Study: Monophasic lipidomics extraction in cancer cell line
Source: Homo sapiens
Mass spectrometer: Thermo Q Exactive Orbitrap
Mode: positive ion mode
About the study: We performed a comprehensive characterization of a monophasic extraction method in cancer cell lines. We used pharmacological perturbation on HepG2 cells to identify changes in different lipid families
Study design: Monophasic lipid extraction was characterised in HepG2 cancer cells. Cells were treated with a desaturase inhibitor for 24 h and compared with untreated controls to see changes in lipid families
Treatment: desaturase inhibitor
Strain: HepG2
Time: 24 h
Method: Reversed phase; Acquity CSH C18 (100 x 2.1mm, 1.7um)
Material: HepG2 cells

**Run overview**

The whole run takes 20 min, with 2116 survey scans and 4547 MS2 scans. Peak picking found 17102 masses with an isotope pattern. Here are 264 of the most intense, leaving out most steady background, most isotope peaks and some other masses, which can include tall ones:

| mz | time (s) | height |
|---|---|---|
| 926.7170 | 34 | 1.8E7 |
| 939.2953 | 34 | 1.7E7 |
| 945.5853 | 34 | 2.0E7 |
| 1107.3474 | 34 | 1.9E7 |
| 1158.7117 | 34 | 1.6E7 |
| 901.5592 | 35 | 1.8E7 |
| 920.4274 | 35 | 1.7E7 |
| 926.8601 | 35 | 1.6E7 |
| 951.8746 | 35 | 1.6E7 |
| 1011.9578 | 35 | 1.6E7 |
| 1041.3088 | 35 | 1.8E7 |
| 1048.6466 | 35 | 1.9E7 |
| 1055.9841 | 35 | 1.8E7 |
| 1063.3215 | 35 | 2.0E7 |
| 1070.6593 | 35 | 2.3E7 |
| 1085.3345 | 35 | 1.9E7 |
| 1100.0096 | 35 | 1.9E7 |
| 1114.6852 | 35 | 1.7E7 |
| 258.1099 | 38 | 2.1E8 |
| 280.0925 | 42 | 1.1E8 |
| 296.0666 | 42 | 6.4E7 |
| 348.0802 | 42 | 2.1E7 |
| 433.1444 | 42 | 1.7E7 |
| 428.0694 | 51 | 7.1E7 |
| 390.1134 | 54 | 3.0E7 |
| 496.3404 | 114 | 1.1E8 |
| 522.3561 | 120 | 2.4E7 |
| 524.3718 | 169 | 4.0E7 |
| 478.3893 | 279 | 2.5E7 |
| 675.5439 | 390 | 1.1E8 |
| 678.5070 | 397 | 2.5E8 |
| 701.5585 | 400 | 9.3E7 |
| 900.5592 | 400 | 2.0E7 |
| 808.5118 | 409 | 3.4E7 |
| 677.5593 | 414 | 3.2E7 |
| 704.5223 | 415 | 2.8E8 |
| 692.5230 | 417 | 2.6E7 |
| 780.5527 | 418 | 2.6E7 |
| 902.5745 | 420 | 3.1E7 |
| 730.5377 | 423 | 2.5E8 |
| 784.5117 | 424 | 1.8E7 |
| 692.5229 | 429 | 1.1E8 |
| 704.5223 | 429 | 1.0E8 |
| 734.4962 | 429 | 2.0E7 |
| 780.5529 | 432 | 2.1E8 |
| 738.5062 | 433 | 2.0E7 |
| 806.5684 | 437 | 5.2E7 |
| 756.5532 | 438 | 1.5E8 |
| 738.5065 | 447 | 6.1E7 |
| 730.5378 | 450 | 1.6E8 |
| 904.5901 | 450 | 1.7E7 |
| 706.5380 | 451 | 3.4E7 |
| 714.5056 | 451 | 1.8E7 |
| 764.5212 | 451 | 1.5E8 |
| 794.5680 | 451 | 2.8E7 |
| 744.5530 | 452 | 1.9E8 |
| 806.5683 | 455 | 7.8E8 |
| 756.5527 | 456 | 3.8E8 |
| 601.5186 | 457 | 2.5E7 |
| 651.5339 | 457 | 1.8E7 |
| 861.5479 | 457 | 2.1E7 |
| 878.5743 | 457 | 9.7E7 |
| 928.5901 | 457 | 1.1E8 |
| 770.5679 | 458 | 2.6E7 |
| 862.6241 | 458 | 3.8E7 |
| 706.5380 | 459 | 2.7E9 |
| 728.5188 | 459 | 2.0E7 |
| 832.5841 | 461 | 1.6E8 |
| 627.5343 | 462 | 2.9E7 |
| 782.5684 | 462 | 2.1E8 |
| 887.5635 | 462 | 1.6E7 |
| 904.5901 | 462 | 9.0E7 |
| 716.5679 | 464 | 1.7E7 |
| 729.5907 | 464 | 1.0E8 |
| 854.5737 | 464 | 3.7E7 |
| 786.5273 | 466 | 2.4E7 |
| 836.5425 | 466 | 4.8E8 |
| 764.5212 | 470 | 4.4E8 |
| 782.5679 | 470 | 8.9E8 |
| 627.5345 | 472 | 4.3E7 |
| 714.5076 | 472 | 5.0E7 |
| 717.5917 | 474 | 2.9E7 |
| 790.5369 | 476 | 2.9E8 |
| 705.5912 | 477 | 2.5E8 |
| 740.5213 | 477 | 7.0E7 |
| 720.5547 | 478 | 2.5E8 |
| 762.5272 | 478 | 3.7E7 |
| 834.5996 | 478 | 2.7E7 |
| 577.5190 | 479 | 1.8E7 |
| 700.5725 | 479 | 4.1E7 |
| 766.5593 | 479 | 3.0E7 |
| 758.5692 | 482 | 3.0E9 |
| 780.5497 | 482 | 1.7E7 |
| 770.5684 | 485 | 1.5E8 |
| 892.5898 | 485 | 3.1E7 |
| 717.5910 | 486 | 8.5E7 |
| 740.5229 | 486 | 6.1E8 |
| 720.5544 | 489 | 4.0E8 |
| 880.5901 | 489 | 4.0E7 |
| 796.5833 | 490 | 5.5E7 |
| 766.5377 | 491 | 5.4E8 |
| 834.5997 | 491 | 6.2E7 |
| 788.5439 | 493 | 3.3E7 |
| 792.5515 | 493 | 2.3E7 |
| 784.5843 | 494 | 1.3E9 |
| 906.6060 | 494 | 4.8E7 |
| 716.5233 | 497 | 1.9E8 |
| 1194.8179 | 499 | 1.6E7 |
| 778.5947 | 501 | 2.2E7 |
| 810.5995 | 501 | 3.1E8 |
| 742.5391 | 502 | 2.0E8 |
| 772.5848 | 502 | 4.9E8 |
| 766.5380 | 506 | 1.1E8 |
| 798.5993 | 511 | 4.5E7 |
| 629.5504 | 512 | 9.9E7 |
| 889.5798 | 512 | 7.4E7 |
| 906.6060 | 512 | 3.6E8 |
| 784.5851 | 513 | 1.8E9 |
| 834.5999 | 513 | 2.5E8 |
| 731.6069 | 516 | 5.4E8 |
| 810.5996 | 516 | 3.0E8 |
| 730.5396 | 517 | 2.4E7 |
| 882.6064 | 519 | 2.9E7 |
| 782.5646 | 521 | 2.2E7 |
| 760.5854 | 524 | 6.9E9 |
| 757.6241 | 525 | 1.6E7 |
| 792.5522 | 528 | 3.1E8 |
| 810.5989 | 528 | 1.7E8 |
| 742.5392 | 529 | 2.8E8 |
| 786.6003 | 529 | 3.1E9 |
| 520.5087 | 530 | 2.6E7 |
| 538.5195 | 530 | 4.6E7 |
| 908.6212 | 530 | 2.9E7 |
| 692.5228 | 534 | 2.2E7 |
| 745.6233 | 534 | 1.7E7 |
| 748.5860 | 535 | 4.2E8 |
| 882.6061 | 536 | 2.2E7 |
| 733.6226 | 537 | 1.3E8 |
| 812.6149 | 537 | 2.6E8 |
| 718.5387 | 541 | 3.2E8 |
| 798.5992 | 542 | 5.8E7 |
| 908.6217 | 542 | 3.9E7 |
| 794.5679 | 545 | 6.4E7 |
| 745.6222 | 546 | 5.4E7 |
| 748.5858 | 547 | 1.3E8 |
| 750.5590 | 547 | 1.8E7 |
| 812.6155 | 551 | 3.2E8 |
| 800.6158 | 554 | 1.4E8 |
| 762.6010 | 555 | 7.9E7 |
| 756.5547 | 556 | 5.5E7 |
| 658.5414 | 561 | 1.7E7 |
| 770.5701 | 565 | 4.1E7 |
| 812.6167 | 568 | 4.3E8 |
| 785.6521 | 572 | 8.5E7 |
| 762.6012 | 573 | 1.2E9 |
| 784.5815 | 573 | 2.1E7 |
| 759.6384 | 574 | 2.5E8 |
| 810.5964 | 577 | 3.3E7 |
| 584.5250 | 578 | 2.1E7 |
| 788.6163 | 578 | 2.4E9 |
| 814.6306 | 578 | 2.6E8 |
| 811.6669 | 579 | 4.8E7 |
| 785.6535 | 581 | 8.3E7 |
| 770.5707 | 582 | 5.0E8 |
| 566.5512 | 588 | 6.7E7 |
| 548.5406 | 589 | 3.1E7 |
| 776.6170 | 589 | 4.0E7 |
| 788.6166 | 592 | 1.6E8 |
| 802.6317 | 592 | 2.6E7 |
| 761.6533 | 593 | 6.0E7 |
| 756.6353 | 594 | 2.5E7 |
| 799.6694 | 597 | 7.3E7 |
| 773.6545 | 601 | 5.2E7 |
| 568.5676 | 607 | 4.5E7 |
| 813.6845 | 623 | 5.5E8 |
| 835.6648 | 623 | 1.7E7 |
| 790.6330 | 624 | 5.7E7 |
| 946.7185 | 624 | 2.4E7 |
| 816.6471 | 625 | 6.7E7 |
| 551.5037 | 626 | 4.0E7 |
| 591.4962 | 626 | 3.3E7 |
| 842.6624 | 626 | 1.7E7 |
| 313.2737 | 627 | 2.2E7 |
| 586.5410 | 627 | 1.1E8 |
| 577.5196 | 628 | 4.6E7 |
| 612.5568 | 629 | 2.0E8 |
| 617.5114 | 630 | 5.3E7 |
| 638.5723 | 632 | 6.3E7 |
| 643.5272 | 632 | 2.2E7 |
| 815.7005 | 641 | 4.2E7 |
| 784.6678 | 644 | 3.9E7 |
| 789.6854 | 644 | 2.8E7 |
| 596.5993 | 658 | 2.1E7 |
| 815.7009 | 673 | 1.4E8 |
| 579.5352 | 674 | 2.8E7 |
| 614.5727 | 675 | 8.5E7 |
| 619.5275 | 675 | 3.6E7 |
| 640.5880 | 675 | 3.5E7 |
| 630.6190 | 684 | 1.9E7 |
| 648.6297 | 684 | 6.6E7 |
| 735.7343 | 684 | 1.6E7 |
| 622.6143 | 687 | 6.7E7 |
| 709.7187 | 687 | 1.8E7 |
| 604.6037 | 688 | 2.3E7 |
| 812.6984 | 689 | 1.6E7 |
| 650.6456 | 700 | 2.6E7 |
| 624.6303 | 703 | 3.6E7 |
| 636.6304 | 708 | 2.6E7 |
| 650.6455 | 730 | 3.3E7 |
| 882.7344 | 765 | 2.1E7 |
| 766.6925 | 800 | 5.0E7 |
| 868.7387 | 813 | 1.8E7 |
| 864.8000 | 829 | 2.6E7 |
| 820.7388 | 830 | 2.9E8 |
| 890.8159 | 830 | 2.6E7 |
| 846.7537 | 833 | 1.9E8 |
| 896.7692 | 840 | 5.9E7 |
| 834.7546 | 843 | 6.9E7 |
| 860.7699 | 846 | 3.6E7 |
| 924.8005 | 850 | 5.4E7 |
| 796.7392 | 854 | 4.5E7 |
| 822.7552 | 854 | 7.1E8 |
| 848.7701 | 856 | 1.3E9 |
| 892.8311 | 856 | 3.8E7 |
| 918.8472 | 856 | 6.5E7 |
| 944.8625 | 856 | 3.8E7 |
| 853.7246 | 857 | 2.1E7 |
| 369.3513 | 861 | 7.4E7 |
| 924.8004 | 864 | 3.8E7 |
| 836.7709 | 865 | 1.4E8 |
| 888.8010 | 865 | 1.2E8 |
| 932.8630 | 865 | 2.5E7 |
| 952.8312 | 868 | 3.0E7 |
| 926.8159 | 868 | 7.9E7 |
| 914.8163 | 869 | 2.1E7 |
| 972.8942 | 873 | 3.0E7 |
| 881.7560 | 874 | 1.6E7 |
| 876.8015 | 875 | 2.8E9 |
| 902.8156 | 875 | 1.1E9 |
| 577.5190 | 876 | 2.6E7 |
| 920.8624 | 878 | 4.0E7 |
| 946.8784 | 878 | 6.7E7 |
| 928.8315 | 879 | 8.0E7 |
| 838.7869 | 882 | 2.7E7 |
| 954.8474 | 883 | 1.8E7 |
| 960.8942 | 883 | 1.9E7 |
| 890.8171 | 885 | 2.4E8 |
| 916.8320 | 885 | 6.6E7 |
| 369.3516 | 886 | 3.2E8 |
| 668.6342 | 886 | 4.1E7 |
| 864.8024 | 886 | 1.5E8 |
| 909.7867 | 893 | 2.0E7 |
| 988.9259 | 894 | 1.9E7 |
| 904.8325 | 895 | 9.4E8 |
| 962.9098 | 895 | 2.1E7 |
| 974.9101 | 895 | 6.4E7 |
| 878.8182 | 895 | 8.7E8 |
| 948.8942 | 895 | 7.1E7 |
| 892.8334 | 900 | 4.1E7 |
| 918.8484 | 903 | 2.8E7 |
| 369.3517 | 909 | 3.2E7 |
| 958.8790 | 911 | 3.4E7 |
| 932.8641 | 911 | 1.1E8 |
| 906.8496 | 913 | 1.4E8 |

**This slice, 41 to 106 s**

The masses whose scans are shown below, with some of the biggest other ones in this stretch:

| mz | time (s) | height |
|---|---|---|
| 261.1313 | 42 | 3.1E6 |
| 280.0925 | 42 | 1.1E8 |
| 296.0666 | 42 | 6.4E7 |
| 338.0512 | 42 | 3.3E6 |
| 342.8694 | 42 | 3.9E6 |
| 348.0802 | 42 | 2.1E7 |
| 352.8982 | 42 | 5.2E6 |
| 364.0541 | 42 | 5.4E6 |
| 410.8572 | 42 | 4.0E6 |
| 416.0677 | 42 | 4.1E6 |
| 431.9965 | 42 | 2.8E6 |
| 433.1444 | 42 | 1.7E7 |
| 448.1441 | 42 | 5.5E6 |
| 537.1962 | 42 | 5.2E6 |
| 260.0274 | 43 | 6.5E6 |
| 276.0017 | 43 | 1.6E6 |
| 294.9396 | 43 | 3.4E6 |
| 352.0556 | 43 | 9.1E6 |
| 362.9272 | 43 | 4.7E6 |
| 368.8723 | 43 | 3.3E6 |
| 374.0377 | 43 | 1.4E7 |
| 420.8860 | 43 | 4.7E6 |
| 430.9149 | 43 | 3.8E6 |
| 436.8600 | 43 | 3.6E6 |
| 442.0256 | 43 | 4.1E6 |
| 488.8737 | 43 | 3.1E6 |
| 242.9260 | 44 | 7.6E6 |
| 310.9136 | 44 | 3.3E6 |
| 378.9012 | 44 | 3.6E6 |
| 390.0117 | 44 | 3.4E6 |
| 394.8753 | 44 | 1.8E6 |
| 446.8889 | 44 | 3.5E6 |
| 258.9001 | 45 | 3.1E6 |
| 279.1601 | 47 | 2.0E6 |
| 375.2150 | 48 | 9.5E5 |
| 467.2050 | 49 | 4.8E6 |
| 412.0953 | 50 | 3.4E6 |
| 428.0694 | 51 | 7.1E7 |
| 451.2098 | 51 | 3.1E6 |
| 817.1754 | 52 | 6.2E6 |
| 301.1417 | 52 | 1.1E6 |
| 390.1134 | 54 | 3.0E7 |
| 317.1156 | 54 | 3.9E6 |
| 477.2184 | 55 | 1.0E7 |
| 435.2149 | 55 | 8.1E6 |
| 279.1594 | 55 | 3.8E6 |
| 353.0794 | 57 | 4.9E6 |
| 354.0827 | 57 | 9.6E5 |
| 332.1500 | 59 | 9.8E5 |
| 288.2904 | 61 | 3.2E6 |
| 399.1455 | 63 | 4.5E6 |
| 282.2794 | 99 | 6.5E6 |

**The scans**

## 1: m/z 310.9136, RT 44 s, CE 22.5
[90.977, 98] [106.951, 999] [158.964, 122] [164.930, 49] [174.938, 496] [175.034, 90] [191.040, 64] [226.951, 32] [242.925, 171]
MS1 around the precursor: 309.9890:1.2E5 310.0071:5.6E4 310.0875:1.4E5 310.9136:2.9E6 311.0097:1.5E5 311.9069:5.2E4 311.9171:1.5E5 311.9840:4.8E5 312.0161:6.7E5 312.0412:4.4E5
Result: Likely inorganic or metal-containing ion.

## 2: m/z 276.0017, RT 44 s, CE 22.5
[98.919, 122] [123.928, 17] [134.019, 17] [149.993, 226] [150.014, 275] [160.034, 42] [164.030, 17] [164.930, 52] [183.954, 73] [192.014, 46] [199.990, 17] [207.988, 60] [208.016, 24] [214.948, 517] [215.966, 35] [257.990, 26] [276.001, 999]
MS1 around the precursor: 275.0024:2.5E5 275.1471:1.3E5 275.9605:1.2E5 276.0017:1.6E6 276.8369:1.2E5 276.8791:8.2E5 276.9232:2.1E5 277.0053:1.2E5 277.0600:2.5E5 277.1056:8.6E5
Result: Formula candidates: C7H7N3O7P+, score 0.52. The first would be C7H6N3O7P as [M+H]+. If C7H7N3O7P+: assigned product ions: 257.990 C7H5N3O6P+, 160.034 C4H6N3O4+.

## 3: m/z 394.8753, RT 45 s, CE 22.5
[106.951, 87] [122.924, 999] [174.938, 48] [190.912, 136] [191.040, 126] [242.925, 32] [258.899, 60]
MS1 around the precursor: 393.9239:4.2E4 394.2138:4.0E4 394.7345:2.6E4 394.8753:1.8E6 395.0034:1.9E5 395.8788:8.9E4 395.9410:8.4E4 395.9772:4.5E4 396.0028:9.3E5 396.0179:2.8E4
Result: Likely inorganic or metal-containing ion.

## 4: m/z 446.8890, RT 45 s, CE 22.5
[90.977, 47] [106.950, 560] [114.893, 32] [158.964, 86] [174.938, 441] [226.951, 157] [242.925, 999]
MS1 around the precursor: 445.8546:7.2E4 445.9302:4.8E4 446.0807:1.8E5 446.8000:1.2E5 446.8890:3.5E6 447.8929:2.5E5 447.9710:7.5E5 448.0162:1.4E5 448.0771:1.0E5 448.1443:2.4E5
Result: Likely inorganic or metal-containing ion.

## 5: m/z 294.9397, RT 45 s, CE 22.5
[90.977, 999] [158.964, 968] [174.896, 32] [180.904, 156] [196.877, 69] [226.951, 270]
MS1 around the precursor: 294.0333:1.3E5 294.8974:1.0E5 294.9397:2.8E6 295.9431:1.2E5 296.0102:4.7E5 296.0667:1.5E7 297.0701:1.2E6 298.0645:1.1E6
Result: Likely salt cluster ion.

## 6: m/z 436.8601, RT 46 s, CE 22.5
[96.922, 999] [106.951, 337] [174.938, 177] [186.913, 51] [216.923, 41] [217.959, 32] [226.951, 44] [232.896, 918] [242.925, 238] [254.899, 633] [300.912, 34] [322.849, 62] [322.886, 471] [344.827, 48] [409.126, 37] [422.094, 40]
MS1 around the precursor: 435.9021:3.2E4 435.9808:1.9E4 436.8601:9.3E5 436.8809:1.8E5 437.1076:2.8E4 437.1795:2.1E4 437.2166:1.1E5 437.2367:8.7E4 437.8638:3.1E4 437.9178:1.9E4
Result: Likely inorganic or metal-containing ion.

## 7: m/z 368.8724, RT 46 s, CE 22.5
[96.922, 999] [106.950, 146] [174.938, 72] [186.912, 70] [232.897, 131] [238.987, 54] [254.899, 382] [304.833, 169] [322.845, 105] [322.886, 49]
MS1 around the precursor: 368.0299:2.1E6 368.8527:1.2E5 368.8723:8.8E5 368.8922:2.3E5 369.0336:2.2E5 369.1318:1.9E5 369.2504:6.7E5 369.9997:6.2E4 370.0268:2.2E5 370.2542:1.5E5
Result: Likely inorganic or metal-containing ion. The spectrum may be mixed.

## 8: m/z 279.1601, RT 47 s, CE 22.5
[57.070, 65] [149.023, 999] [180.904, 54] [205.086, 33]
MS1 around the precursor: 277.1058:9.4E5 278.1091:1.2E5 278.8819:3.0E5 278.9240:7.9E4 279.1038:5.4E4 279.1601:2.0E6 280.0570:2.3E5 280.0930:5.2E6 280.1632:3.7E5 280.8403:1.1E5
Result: C16H23O4+; most likely C16H22O4 as [M+H]+. No structure assigned. Likely class: Benzene and substituted derivatives.
Annotated peaks:
- 149.023 = C8H5O3+
- 57.070 = C4H9+

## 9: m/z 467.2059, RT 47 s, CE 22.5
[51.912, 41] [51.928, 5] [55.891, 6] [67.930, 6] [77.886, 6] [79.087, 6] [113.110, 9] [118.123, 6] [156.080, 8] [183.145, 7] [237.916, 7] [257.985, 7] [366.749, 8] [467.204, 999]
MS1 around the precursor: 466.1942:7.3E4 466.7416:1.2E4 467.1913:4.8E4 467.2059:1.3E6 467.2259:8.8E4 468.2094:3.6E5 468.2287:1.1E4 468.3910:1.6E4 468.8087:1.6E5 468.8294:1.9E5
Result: Small ions: 156.080 C11H10N+, 118.123 C6H16NO+.

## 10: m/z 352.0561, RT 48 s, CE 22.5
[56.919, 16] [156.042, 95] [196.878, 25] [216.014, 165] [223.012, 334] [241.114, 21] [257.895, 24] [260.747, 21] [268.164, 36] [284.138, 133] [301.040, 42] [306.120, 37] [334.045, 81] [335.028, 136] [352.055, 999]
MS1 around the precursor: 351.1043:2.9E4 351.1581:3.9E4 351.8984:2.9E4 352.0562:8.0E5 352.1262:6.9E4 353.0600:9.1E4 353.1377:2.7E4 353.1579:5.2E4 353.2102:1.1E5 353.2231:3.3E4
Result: Neutral losses: NH3 to 335.028, H2O to 334.045, C5H7NO3 to 223.012.

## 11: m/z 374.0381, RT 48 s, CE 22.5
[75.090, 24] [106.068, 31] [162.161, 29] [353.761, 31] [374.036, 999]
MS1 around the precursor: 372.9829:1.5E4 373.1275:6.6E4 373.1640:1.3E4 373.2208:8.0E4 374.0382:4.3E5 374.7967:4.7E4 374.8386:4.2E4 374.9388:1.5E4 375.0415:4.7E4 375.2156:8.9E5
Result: Likely inorganic or metal-containing ion. This scan alone may not settle the call.

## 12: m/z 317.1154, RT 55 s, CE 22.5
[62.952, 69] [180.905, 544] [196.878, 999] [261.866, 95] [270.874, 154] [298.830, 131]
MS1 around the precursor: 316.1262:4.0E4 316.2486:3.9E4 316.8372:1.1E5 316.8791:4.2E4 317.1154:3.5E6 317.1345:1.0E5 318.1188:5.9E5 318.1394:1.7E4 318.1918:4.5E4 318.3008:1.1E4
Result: Ion formula C16H22KO4+; adduct and structure open. This ion alone may not settle the call. Some main peaks are unassigned, so the spectrum may be mixed.

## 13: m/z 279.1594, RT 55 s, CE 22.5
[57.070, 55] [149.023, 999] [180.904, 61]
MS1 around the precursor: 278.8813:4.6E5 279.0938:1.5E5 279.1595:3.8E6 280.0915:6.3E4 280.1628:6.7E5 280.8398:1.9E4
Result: C16H23O4+; most likely C16H22O4 as [M+H]+. No structure assigned. Likely class: Benzene and substituted derivatives.
Chance of each structure for C16H22O4 [M+H]+:
- 0.38 Dibutyl phthalate, CCCCOC(=O)c1ccccc1C(=O)OCCCC
- 0.09 Butyl isobutyl phthalate, CCCCOC(=O)c1ccccc1C(=O)OCC(C)C
- 0.07 Octyl hydrogen phthalate, CCCCCCCCOC(=O)c1ccccc1C(=O)O
- 0.04 Diisobutyl phthalate, CC(C)COC(=O)c1ccccc1C(=O)OCC(C)C
- 0.42 none of these
Annotated peaks:
- 149.023 = C8H5O3+
- 57.070 = C4H9+

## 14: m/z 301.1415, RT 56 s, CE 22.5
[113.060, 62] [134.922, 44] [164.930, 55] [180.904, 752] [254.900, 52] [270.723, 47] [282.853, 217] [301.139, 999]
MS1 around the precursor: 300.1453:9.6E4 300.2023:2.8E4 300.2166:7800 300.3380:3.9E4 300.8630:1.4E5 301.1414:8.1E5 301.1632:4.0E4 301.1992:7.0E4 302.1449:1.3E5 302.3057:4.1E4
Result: Ion formula C16H22NaO4+; adduct and structure open. This ion alone may not settle the call.

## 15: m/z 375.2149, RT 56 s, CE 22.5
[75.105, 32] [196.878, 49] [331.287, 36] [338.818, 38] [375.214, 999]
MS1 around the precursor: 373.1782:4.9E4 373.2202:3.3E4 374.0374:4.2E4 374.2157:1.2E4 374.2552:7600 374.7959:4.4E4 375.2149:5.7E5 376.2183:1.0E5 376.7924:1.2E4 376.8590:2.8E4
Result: Ion formula C17H36KO6+; adduct and structure open. This ion alone may not settle the call.

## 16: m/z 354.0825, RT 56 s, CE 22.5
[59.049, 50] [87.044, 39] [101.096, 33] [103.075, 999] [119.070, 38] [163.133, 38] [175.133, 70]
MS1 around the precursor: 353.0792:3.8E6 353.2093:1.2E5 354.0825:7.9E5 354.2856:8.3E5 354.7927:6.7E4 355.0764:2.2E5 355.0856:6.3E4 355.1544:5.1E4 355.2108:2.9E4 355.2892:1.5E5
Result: Formula candidates: C16H20NO4S2+, score 0.70. The first would be C16H19NO4S2 as [M+H]+. If C16H20NO4S2+: assigned product ions: 103.075 C5H11O2+, 59.049 C3H7O+. The spectrum may be mixed.

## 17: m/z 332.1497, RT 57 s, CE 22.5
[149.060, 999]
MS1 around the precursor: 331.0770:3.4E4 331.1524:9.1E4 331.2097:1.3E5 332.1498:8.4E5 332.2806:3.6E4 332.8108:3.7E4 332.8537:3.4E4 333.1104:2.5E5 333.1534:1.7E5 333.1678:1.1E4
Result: Best ion formula, uncertain: C18H22NO5+.
Annotated peaks:
- 149.060 = C9H9O2+

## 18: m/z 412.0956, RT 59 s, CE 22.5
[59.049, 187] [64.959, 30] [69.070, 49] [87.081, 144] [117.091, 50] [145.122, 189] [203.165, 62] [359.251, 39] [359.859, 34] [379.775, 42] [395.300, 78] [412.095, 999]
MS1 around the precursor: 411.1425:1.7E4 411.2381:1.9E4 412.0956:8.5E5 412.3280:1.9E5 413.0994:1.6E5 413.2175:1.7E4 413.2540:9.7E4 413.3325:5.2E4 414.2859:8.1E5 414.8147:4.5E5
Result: Small ions: 87.081 C5H11O+, 69.070 C5H9+, 59.049 C3H7O+.

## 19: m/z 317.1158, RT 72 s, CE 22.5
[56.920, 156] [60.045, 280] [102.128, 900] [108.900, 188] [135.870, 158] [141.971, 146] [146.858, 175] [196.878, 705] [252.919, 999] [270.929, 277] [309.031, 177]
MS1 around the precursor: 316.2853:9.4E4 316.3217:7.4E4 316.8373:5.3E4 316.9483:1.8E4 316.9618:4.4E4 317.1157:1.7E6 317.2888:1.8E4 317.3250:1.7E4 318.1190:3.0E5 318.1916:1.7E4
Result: Ion formula C16H22KO4+; adduct and structure open. This ion alone may not settle the call. Some main peaks are unassigned, so the spectrum may be mixed.

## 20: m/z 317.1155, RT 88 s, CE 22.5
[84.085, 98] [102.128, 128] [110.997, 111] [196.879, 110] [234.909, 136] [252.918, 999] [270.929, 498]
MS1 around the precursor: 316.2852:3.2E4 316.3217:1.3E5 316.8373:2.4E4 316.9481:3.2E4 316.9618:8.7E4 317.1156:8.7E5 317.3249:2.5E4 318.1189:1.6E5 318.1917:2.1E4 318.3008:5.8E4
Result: Ion formula C16H22KO4+; adduct and structure open. This ion alone may not settle the call. Some main peaks are unassigned, so the spectrum may be mixed.

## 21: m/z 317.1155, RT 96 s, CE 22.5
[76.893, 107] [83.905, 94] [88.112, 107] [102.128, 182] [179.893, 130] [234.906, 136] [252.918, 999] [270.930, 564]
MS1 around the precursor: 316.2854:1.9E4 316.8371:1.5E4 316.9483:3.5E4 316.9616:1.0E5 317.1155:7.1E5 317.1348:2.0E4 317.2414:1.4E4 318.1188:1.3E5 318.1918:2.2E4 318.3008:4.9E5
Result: Ion formula C16H22KO4+; adduct and structure open. This ion alone may not settle the call. Some main peaks are unassigned, so the spectrum may be mixed.

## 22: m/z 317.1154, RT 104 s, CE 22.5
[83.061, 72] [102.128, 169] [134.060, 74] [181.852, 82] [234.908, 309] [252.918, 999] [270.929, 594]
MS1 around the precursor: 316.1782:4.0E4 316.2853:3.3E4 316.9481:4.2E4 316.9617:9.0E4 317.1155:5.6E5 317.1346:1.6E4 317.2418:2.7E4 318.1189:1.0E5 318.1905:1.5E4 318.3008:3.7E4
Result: Ion formula C16H22KO4+; adduct and structure open. This ion alone may not settle the call. Some main peaks are unassigned, so the spectrum may be mixed.

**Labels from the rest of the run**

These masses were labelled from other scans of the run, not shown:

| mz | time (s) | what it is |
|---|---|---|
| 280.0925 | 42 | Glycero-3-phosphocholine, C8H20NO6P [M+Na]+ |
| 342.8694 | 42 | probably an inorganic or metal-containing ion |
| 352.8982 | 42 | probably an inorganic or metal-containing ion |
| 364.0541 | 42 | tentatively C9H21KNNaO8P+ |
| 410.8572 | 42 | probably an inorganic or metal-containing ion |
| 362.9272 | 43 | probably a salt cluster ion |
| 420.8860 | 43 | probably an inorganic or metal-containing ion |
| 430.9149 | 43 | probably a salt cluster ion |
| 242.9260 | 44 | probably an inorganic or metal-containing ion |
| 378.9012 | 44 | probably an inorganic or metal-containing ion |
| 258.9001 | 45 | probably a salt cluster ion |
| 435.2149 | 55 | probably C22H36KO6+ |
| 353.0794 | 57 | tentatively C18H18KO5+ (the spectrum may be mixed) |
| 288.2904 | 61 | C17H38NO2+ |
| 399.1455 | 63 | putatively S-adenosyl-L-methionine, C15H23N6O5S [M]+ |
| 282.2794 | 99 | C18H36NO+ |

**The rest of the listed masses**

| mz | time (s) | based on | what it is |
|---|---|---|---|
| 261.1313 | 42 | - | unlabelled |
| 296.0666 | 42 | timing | probably [M+K]+ of the molecule that gives 280.0925 (Glycero-3-phosphocholine) |
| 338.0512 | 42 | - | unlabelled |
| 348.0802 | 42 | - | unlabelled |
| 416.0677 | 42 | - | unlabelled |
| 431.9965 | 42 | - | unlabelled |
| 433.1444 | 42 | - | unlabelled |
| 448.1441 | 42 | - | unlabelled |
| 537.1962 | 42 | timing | probably [2M+Na]+ of the molecule that gives 280.0925 (Glycero-3-phosphocholine) |
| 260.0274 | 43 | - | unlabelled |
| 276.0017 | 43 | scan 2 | unlabelled |
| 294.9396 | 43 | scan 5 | probably a salt cluster ion |
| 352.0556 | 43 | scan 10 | unlabelled |
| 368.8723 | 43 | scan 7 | probably an inorganic or metal-containing ion |
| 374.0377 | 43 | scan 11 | probably an inorganic or metal-containing ion |
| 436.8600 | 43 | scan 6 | probably an inorganic or metal-containing ion |
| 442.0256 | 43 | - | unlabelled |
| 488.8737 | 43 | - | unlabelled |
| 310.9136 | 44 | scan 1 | probably an inorganic or metal-containing ion |
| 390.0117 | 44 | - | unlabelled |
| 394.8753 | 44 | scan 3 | probably an inorganic or metal-containing ion |
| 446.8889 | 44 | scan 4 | probably an inorganic or metal-containing ion |
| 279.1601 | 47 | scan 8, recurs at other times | probably C16H22O4 [M+H]+ (perhaps background, or a peak's tail) |
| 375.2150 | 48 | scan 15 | probably C17H36KO6+ |
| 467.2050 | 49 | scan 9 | unlabelled |
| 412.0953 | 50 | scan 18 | unlabelled |
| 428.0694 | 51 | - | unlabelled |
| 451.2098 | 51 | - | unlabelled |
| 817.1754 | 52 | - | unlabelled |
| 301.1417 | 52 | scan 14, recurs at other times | probably C16H22NaO4+ (perhaps background, or a peak's tail) |
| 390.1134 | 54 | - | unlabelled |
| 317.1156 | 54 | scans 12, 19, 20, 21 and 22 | probably C16H22KO4+ (the spectrum may be mixed) |
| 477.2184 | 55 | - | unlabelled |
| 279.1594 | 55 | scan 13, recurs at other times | probably C16H22O4 [M+H]+ (perhaps background, or a peak's tail) |
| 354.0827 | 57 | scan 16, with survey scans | probably an isotope peak of 353.0794 |
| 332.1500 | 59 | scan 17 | tentatively C18H22NO5+ |

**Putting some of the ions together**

- At 42 s, 3 masses probably come from one molecule, Glycero-3-phosphocholine (C8H20NO6P): 280.0925 [M+Na]+, 296.0666 [M+K]+ and 537.1962 [2M+Na]+.